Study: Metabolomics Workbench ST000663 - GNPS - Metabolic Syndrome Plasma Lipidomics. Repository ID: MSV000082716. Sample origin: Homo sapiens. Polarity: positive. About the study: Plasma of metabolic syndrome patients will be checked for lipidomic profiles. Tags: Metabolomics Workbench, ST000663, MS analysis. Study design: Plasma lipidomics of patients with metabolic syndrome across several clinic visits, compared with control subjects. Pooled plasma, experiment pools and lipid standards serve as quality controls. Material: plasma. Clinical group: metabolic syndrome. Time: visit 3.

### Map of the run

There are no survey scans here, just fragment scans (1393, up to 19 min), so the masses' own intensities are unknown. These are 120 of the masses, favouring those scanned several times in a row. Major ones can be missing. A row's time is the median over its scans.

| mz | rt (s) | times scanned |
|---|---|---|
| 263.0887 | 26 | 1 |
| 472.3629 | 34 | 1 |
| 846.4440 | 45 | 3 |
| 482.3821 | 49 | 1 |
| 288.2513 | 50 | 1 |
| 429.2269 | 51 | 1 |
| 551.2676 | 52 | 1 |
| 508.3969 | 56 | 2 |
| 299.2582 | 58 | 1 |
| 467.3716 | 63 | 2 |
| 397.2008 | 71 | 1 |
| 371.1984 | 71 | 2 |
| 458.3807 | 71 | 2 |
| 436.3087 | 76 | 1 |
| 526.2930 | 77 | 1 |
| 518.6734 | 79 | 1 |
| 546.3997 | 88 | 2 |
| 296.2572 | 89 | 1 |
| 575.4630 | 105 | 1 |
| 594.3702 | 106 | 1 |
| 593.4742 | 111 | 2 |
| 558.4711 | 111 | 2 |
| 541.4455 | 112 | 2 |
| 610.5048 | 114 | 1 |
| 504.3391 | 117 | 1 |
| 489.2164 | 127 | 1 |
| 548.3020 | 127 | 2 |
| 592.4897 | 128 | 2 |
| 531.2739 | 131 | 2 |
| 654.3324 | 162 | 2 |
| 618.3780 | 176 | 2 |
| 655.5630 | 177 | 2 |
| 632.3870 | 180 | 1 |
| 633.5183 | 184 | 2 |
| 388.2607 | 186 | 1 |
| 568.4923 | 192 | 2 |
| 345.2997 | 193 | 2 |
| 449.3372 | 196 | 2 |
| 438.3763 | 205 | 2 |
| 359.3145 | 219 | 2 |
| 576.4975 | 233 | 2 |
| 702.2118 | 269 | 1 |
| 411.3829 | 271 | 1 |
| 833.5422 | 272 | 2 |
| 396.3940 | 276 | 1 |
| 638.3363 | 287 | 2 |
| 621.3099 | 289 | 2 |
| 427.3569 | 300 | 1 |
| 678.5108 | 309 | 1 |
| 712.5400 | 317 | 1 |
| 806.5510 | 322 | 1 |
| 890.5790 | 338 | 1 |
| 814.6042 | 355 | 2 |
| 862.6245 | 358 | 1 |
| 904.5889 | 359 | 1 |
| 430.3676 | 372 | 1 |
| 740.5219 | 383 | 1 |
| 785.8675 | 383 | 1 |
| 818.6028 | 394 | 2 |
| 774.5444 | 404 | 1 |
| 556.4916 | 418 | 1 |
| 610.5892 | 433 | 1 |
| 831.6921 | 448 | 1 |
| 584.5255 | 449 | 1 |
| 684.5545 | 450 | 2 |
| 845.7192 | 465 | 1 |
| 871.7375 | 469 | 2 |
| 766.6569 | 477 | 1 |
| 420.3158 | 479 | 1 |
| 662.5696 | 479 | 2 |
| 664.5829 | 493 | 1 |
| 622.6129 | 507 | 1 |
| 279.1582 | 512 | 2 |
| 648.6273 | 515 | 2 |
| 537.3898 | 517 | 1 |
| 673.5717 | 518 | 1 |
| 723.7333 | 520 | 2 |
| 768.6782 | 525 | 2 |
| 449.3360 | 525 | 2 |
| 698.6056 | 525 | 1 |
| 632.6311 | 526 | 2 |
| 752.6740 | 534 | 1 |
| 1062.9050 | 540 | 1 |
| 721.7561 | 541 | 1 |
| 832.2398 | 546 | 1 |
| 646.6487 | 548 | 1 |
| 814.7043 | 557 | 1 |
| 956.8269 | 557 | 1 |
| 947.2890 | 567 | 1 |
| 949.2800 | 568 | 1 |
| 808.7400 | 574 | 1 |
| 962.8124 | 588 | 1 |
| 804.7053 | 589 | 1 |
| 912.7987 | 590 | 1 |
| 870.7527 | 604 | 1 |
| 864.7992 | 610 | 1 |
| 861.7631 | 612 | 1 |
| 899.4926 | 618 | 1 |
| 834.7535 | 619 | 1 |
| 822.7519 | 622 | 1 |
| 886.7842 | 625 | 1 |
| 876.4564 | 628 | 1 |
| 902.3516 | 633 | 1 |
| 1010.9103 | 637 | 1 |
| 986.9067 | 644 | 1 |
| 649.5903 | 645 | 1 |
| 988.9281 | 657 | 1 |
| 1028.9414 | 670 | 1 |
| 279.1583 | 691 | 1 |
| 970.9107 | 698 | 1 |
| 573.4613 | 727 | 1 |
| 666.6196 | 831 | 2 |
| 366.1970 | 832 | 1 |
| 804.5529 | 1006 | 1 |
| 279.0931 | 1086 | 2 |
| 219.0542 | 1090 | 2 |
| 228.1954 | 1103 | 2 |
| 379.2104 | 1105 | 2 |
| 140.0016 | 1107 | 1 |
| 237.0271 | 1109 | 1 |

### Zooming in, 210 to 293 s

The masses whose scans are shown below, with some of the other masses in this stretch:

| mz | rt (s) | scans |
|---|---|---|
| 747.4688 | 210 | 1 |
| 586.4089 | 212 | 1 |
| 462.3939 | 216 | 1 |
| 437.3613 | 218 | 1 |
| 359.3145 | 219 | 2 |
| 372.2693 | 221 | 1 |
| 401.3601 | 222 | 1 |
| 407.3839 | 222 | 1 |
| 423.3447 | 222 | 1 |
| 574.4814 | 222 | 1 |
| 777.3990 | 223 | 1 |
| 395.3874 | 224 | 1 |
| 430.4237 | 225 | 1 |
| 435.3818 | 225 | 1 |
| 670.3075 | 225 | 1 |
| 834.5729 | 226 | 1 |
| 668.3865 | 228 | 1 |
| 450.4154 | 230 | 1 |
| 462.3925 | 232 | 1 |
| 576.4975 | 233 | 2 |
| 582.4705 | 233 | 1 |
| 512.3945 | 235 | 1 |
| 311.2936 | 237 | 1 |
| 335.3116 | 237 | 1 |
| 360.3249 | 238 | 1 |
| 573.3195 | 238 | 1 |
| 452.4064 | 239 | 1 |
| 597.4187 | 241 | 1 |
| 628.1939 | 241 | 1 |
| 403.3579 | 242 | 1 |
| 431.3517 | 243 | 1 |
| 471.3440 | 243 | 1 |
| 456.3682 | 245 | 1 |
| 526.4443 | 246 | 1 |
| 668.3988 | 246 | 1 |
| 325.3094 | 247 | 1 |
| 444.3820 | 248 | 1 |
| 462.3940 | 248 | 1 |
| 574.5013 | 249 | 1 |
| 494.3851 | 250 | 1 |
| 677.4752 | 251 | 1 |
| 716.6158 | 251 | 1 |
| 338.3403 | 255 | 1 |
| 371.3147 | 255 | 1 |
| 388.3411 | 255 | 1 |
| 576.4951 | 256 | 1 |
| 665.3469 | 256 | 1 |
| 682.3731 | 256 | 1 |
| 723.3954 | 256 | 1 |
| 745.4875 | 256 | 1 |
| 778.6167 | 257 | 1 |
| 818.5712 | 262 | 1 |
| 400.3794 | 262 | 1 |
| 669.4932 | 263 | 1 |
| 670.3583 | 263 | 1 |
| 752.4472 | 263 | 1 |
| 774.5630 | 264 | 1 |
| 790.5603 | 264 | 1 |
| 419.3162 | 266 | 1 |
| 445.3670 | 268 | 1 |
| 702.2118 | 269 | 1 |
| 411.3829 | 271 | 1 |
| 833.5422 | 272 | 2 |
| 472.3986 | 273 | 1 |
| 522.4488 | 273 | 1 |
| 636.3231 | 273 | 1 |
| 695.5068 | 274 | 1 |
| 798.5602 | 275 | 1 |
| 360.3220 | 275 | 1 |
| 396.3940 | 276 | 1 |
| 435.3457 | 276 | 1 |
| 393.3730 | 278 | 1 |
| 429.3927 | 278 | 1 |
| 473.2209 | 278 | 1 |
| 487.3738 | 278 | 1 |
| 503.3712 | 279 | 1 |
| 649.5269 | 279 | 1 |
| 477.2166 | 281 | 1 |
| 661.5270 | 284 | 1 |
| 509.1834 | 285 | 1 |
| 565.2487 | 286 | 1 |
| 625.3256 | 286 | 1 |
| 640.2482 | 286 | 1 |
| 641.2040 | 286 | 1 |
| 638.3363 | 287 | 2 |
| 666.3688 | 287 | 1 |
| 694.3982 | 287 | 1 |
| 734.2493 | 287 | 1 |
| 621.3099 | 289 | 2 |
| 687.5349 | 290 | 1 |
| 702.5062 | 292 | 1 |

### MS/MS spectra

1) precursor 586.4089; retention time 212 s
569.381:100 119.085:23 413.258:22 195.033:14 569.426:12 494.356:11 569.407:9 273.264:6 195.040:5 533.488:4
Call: Neutral losses: NH3 to 569.381. Small ions: 119.085 C9H11+. Formula: undetermined. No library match.

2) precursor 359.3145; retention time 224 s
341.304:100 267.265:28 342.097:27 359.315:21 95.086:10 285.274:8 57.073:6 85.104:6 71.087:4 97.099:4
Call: C21H43O4+; most likely C21H42O4 as [M+H]+. No structure assigned. A better scan would help confirm this. Estimated probability 0.76.
Peak formulas, by exact mass: 359.315 C21H43O4+ precursor | 341.304 C21H41O3+ | 95.086 C7H11+

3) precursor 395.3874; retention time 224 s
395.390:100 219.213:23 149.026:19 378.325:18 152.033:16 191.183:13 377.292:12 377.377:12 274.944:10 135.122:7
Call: Best ion formula, uncertain: C26H51O2+. A better scan would help confirm this.

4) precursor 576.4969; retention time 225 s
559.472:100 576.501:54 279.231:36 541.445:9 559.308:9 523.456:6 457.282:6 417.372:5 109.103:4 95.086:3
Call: C36H66NO4+; most likely C36H62O4 as [M+NH4]+. No structure assigned. Estimated probability 0.74.
Ranked candidates for C36H62O4 [M+NH4]+: CCCCCC1C=CC2C(C=CC(CCCCCCCC(=O)O)C2CCCCCCCC(=O)O)C1CCCCC (0.09) | CCCCCC=CCC=CCC=CCC=CCCCC(=O)OCCCCCCCCCCCCCCCC(=O)O (0.03) | something else (0.88)
Peak formulas, by exact mass: 576.501 C36H66NO4+ precursor | 559.472 C36H63O4+ | 417.372 C28H49O2+ | 279.231 C18H31O2+

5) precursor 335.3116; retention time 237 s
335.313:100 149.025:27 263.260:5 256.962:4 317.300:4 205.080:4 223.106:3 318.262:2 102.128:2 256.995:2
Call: Small ions: 102.128 C6H16N+. Formula: undetermined. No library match.

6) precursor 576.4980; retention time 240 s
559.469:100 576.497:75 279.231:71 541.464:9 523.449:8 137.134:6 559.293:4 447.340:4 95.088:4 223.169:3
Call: C36H66NO4+; most likely C36H62O4 as [M+NH4]+. No structure assigned. Estimated probability 0.96.
Peak formulas, by exact mass: 576.497 C36H66NO4+ precursor | 559.469 C36H63O4+ | 541.464 C36H61O3+ | 523.449 C36H59O2+ | 279.231 C18H31O2+

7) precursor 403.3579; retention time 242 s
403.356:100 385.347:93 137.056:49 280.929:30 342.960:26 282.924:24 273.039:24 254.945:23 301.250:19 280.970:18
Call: Best ion formula, uncertain: C27H47O2+. A better scan would help confirm this.

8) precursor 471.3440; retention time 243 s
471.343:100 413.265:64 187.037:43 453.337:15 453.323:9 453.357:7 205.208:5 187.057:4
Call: Neutral losses: H2O to 453.337. Tentative formulas, best first: C28H48NaO4+, score 0.15. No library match.

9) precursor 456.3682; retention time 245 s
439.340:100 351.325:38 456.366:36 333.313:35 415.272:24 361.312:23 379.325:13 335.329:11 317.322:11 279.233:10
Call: C26H50NO5+; most likely C26H46O5 as [M+NH4]+. No structure assigned. Estimated probability 0.86.
Ranked candidates for C26H46O5 [M+NH4]+: CCCCCCCCCCCCCCCCCC=C1CC(CO)(COC(C)=O)OC1=O (0.23) | something else (0.77)
Peak formulas, by exact mass: 456.366 C26H50NO5+ precursor | 439.340 C26H47O5+ | 361.312 C24H41O2+ | 351.325 C23H43O2+ | 335.329 C23H43O+ | 317.322 C23H41+ | 279.233 C18H31O2+

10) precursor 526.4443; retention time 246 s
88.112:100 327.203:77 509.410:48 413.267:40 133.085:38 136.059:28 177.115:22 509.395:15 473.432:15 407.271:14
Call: Small ions: 88.112 C5H14N+. Formula: undetermined. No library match.

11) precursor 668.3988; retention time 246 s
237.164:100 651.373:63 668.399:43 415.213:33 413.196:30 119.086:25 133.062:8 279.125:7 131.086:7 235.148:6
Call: Neutral losses: NH3 to 651.373. Small ions: 131.086 C10H11+, 119.086 C9H11+. Formula: undetermined. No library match.

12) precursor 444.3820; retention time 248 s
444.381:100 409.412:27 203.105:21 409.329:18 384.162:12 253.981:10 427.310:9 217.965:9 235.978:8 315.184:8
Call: Best ion formula, uncertain: C29H50NO2+. A better scan would help confirm this.

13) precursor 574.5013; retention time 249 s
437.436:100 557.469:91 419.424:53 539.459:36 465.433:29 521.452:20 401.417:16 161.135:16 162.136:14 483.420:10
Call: Best ion formula, uncertain: C33H68NO6+. A better scan would help confirm this.

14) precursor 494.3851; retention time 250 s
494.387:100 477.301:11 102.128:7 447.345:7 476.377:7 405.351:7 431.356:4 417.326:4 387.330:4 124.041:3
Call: Best ion formula, uncertain: C29H52NO5+. A better scan would help confirm this.

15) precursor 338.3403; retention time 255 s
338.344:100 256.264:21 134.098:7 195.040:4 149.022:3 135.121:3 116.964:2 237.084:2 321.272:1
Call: Best ion formula, uncertain: C22H44NO+.

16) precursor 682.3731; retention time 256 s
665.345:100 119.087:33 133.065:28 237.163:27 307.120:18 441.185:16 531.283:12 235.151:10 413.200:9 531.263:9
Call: Neutral losses: NH3 to 665.345. Small ions: 119.087 C9H11+. Formula: undetermined. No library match.

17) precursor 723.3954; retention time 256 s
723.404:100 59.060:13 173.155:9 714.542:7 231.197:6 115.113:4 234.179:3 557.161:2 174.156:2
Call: Small ions: 115.113 C7H15O+, 59.060 C2H7N2+. Formula: undetermined. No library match.

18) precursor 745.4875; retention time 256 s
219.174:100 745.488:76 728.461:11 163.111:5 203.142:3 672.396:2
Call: [M+NH4]+ of C44H61N3O6; best candidate, uncertain: CC(C)(C)c1cc(Cn2c(=O)n(Cc3cc(C(C)(C)C)c(O)c(C(C)(C)C)c3)c(=O)n(Cc3cc(C(C)(C)C)c(O)c(C(C)(C)C)c3)c2=O)ccc1O. Estimated probability 0.67. Likely class: Benzene and substituted derivatives.
Ranked candidates for C44H61N3O6 [M+NH4]+: CC(C)(C)c1cc(Cn2c(=O)n(Cc3cc(C(C)(C)C)c(O)c(C(C)(C)C)c3)c(=O)n(Cc3cc(C(C)(C)C)c(O)c(C(C)(C)C)c3)c2=O)ccc1O (0.67) | something else (0.33)
Peak formulas, by exact mass: 745.488 C44H65N4O6+ precursor | 728.461 C44H62N3O6+ | 219.174 C15H23O+ | 163.111 C11H15O+

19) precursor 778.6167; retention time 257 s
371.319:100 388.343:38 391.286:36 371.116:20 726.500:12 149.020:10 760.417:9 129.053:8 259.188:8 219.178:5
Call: Best ion formula, uncertain: C46H84NO8+. Another ion of the same compound would help confirm this. Estimated probability 0.72.
Peak formulas, by exact mass: 391.286 C24H39O4+ | 388.343 C22H46NO4+ | 371.319 C25H41NO+•

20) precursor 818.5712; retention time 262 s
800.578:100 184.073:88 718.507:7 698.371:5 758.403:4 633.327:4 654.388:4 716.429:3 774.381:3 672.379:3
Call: Best ion formula, uncertain: C47H81NO8P+.

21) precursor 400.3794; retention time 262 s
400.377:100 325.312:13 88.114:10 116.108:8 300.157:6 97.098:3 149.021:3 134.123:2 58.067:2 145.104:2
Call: Best ion formula, uncertain: C24H50NO3+. A better scan would help confirm this.

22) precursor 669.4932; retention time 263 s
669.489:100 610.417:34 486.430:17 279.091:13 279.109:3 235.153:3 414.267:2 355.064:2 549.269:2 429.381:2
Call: C35H71N2NaO6P+; most likely C35H71N2O6P as [M+Na]+. No structure assigned. Estimated probability 0.80. Likely class: Sphingolipids.
Peak formulas, by exact mass: 669.489 C35H71N2NaO6P+ precursor | 610.417 C32H62NNaO6P+ | 429.381 C26H50N2NaO+

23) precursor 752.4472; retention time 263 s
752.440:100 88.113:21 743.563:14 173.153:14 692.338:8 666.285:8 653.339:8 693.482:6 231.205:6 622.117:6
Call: Best ion formula, uncertain: C40H67NO10P+. A better scan would help confirm this.

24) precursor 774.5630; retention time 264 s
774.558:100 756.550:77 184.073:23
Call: C42H81NO9P+; most likely C42H80NO9P as [M+H]+. No structure assigned. Estimated probability 0.79.
Peak formulas, by exact mass: 774.558 C42H81NO9P+ precursor | 756.550 C42H79NO8P+ | 184.073 C5H15NO4P+

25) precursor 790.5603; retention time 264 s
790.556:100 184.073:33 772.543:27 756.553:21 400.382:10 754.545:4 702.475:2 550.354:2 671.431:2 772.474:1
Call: Best ion formula, uncertain: C42H81NO10P+. Estimated probability 0.69.
Peak formulas, by exact mass: 790.556 C42H81NO10P+ precursor | 772.543 C42H79NO9P+ | 702.475 C37H69NO9P+ | 550.354 C27H53NO8P+ | 184.073 C5H15NO4P+

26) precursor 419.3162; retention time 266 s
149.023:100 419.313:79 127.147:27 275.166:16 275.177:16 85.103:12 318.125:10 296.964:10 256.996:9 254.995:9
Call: C26H43O4+; most likely C26H42O4 as [M+H]+. No structure assigned. Estimated probability 0.81. Likely class: Benzene and substituted derivatives.
Ranked candidates for C26H42O4 [M+H]+: Diisononyl phthalate, CC(C)CCCCCCOC(=O)c1ccccc1C(=O)OCCCCCCC(C)C (0.23) | bis(2,6-dimethylheptan-2-yl) benzene-1,2-dicarboxylate, CC(C)CCCC(C)(C)OC(=O)c1ccccc1C(=O)OC(C)(C)CCCC(C)C (0.06) | bis(4,5,5-trimethylhexyl) benzene-1,2-dicarboxylate, CC(CCCOC(=O)c1ccccc1C(=O)OCCCC(C)C(C)(C)C)C(C)(C)C (0.06) | Octyl decyl phthalate, CCCCCCCCCCOC(=O)c1ccccc1C(=O)OCCCCCCCC (0.05) | Dinonyl phthalate, CCCCCCCCCOC(=O)c1ccccc1C(=O)OCCCCCCCCC (0.05) | something else (0.55)
Peak formulas, by exact mass: 419.313 C26H43O4+ precursor | 275.166 C17H23O3+ | 149.023 C8H5O3+

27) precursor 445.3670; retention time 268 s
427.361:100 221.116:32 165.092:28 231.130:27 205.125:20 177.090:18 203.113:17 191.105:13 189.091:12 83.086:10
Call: Tentative formulas, best first: C29H49O3+, score 0.73. Assuming C29H49O3+: fragment formulas: 427.361 C29H47O2+, 221.116 C13H17O3+, 189.091 C12H13O2+, 177.090 C11H13O2+, 165.092 C10H13O2+, 83.086 C6H11+. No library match.

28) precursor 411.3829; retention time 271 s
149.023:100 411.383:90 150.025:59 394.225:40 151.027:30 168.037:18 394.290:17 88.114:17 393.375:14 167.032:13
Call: Best ion formula, uncertain: C26H51O3+. A better scan would help confirm this.

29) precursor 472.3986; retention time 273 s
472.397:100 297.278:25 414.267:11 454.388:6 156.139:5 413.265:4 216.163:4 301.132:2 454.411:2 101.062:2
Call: Best ion formula, uncertain: C27H54NO5+. Estimated probability 0.70.
Ranked candidates for C27H53NO5 [M+H]+: CCCCCCCCCCCCCCCC(=O)OC(C)CN(CC(C)O)CC(C)OC(C)=O (in silico) (0.12) | something else (0.88)
Peak formulas, by exact mass: 472.397 C27H54NO5+ precursor | 454.388 C27H52NO4+ | 297.278 C19H37O2+ | 156.139 C9H18NO+

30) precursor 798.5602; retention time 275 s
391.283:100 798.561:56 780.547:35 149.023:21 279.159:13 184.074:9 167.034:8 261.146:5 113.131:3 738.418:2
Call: Best ion formula, uncertain: C44H81NO9P+. Estimated probability 0.89. Likely class: Glycerophospholipids. A better scan would help confirm this.
Peak formulas, by exact mass: 798.561 C44H81NO9P+ precursor | 391.283 C24H39O4+ | 279.159 C16H23O4+ | 184.074 C5H15NO4P+ | 167.034 C8H7O4+ | 149.023 C8H5O3+

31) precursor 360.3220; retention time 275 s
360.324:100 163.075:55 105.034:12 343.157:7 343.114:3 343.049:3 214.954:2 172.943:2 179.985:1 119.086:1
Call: Composition C22H43NNaO+; not identified further. Another ion of the same compound would help confirm this.

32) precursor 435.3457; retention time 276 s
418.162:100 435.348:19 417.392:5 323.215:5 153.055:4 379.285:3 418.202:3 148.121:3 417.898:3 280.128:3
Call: Best ion formula, uncertain: C27H47O4+. A better scan would help confirm this. Some main peaks are unassigned, so the spectrum may be mixed.

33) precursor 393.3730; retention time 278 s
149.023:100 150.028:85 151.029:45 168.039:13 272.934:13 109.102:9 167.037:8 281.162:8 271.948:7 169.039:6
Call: Best ion formula, uncertain: C26H49O2+. Another ion of the same compound would help confirm this. Some main peaks are unassigned, so the spectrum may be mixed.

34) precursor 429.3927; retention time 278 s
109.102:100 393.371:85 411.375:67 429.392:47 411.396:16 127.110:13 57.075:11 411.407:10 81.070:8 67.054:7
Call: Best ion formula, uncertain: C26H53O4+. Another ion of the same compound would help confirm this. Estimated probability 0.81.
Peak formulas, by exact mass: 429.392 C26H53O4+ precursor | 393.371 C26H49O2+ | 109.102 C8H13+ | 81.070 C6H9+ | 67.054 C5H7+

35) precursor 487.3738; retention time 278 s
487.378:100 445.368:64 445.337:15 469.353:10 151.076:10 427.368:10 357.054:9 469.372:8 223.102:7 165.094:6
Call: Best ion formula, uncertain: C31H51O4+. A better scan would help confirm this. Estimated probability 0.76.
Peak formulas, by exact mass: 487.378 C31H51O4+ precursor | 445.368 C29H49O3+ | 151.076 C9H11O2+

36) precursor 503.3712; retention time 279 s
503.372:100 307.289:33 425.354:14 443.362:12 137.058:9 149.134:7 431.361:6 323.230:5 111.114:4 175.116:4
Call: Best ion formula, uncertain: C31H51O5+. A better scan would help confirm this.

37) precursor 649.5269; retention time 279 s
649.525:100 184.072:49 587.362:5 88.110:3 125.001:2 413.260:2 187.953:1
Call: [M+H]+ of SM 30:0;O2, C35H73N2O6P (rule-based lipid annotation).
Peak formulas, by exact mass: 649.525 C35H74N2O6P+ precursor | 184.072 C5H15NO4P+

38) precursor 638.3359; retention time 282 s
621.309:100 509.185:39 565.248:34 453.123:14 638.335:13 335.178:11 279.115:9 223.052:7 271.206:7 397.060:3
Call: Best ion formula, uncertain: C33H54NO7P2+. Estimated probability 0.59.
Ranked candidates for C33H50O7P2 [M+NH4]+: CC(C)(C)c1ccc(OP2OCC3(CO2)COP(=O)(Oc2ccc(C(C)(C)C)cc2C(C)(C)C)OC3)c(C(C)(C)C)c1 (0.39) | something else (0.61)
Peak formulas, by exact mass: 638.335 C33H54NO7P2+ precursor | 621.309 C33H51O7P2+ | 565.248 C29H43O7P2+ | 509.185 C25H35O7P2+ | 453.123 C21H27O7P2+ | 271.206 C19H27O+ | 223.052 C11H12O3P+

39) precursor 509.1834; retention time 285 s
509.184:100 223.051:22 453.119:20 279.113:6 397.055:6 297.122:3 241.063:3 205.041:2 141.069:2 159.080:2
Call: Likely metal adduct ion. Estimated probability 0.66.

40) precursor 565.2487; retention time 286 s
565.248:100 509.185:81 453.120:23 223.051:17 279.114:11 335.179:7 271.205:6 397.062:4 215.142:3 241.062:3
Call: Best ion formula, uncertain: C29H43O7P2+. Estimated probability 0.58.
Peak formulas, by exact mass: 565.248 C29H43O7P2+ precursor | 509.185 C25H35O7P2+ | 453.120 C21H27O7P2+ | 397.062 C17H19O7P2+ | 271.205 C19H27O+ | 223.051 C11H12O3P+

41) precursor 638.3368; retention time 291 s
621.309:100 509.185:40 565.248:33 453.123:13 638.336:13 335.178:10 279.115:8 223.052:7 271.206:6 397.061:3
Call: Best ion formula, uncertain: C33H54NO7P2+. Estimated probability 0.59.
Ranked candidates for C33H50O7P2 [M+NH4]+: CC(C)(C)c1ccc(OP2OCC3(CO2)COP(=O)(Oc2ccc(C(C)(C)C)cc2C(C)(C)C)OC3)c(C(C)(C)C)c1 (0.39) | something else (0.61)
Peak formulas, by exact mass: 638.336 C33H54NO7P2+ precursor | 621.309 C33H51O7P2+ | 565.248 C29H43O7P2+ | 509.185 C25H35O7P2+ | 453.123 C21H27O7P2+ | 271.206 C19H27O+ | 223.052 C11H12O3P+

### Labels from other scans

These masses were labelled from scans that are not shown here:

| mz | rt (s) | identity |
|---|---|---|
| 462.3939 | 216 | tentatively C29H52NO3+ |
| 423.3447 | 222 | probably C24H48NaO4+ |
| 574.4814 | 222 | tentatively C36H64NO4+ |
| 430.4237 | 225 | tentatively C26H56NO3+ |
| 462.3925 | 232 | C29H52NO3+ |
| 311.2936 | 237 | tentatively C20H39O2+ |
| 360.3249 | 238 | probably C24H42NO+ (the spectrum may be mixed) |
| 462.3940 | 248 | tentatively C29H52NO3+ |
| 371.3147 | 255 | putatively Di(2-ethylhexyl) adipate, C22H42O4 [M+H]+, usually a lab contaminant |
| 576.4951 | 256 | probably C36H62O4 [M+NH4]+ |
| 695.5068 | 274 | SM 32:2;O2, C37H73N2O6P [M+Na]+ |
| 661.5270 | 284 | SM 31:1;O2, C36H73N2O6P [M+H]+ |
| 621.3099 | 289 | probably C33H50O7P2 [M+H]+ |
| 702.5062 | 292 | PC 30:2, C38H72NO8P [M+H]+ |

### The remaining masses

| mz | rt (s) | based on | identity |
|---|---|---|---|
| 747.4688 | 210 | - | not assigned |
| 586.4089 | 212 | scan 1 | not assigned |
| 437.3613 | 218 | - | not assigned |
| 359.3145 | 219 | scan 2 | probably C21H42O4 [M+H]+ |
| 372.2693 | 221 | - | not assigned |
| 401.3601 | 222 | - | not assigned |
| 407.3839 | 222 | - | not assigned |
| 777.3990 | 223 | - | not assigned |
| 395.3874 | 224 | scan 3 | tentatively C26H51O2+ |
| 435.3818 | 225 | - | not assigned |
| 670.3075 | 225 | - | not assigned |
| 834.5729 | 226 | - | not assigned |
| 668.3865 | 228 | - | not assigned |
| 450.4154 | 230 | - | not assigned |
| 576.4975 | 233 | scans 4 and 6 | probably C36H62O4 [M+NH4]+ |
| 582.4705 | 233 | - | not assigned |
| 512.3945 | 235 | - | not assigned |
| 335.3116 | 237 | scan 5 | not assigned |
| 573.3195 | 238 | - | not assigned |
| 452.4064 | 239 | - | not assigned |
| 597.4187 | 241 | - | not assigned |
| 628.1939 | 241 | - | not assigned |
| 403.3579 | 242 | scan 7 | tentatively C27H47O2+ |
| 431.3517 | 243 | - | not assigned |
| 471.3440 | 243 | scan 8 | not assigned |
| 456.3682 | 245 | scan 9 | probably C26H46O5 [M+NH4]+ |
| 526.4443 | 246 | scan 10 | not assigned |
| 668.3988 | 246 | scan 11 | not assigned |
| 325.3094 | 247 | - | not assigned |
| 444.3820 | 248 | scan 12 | tentatively C29H50NO2+ |
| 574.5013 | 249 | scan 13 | tentatively C33H68NO6+ |
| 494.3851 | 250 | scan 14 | tentatively C29H52NO5+ |
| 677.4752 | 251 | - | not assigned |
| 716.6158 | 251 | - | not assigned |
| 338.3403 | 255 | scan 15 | tentatively C22H44NO+ |
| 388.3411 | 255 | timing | probably [M+NH4]+ of the molecule that gives 371.3147 (putatively Di(2-ethylhexyl) adipate), usually a lab contaminant |
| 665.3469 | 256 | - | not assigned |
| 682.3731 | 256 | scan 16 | not assigned |
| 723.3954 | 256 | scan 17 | not assigned |
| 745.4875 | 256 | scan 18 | tentatively CC(C)(C)c1cc(Cn2c(=O)n(Cc3cc(C(C)(C)C)c(O)c(C(C)(C)C)c3)c(=O)n(Cc3cc(C(C)(C)C)c(O)c(C(C)(C)C)c3)c2=O)ccc1O, C44H61N3O6 [M+NH4]+, usually a lab contaminant |
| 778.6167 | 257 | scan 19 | tentatively C46H84NO8+ |
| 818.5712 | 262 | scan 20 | tentatively C47H81NO8P+ |
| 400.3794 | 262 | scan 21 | tentatively C24H50NO3+ |
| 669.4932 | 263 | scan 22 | probably C35H71N2O6P [M+Na]+ |
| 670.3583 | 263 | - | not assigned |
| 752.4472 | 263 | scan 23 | tentatively C40H67NO10P+ |
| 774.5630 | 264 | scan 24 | probably C42H80NO9P [M+H]+ |
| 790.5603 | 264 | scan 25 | tentatively C42H81NO10P+ |
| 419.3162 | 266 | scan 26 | probably C26H42O4 [M+H]+ |
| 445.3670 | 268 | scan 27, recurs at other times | not assigned (perhaps background, or a peak's tail) |
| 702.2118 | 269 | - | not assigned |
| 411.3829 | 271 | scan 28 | tentatively C26H51O3+ |
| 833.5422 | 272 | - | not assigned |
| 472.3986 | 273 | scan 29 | tentatively C27H54NO5+ |
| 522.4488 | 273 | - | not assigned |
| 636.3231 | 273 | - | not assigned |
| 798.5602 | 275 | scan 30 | tentatively C44H81NO9P+ |
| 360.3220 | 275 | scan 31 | probably C22H43NNaO+ |
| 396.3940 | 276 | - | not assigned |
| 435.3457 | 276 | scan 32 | tentatively C27H47O4+ (the spectrum may be mixed) |
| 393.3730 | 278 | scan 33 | tentatively C26H49O2+ (the spectrum may be mixed) |
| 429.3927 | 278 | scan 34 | tentatively C26H53O4+ |
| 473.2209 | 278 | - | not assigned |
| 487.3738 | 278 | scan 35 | tentatively C31H51O4+ |
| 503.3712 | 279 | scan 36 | tentatively C31H51O5+ |
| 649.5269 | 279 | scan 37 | SM 30:0;O2, C35H73N2O6P [M+H]+ |
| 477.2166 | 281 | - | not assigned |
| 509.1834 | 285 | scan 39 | probably a metal adduct ion |
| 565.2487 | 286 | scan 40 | tentatively C29H43O7P2+ |
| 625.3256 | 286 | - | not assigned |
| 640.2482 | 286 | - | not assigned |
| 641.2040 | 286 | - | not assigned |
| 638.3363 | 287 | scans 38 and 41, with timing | probably [M+NH4]+ of the molecule that gives 621.3099 (C33H50O7P2) |
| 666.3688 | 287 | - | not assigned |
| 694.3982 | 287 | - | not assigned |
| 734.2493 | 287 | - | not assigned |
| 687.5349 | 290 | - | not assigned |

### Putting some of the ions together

- At 255 s, 2 masses probably come from one molecule, putatively Di(2-ethylhexyl) adipate (C22H42O4), usually a lab contaminant: 371.3147 [M+H]+ and 388.3411 [M+NH4]+.
- At 289 s, 2 masses probably come from one molecule, C33H50O7P2: 621.3099 [M+H]+ and 638.3363 [M+NH4]+.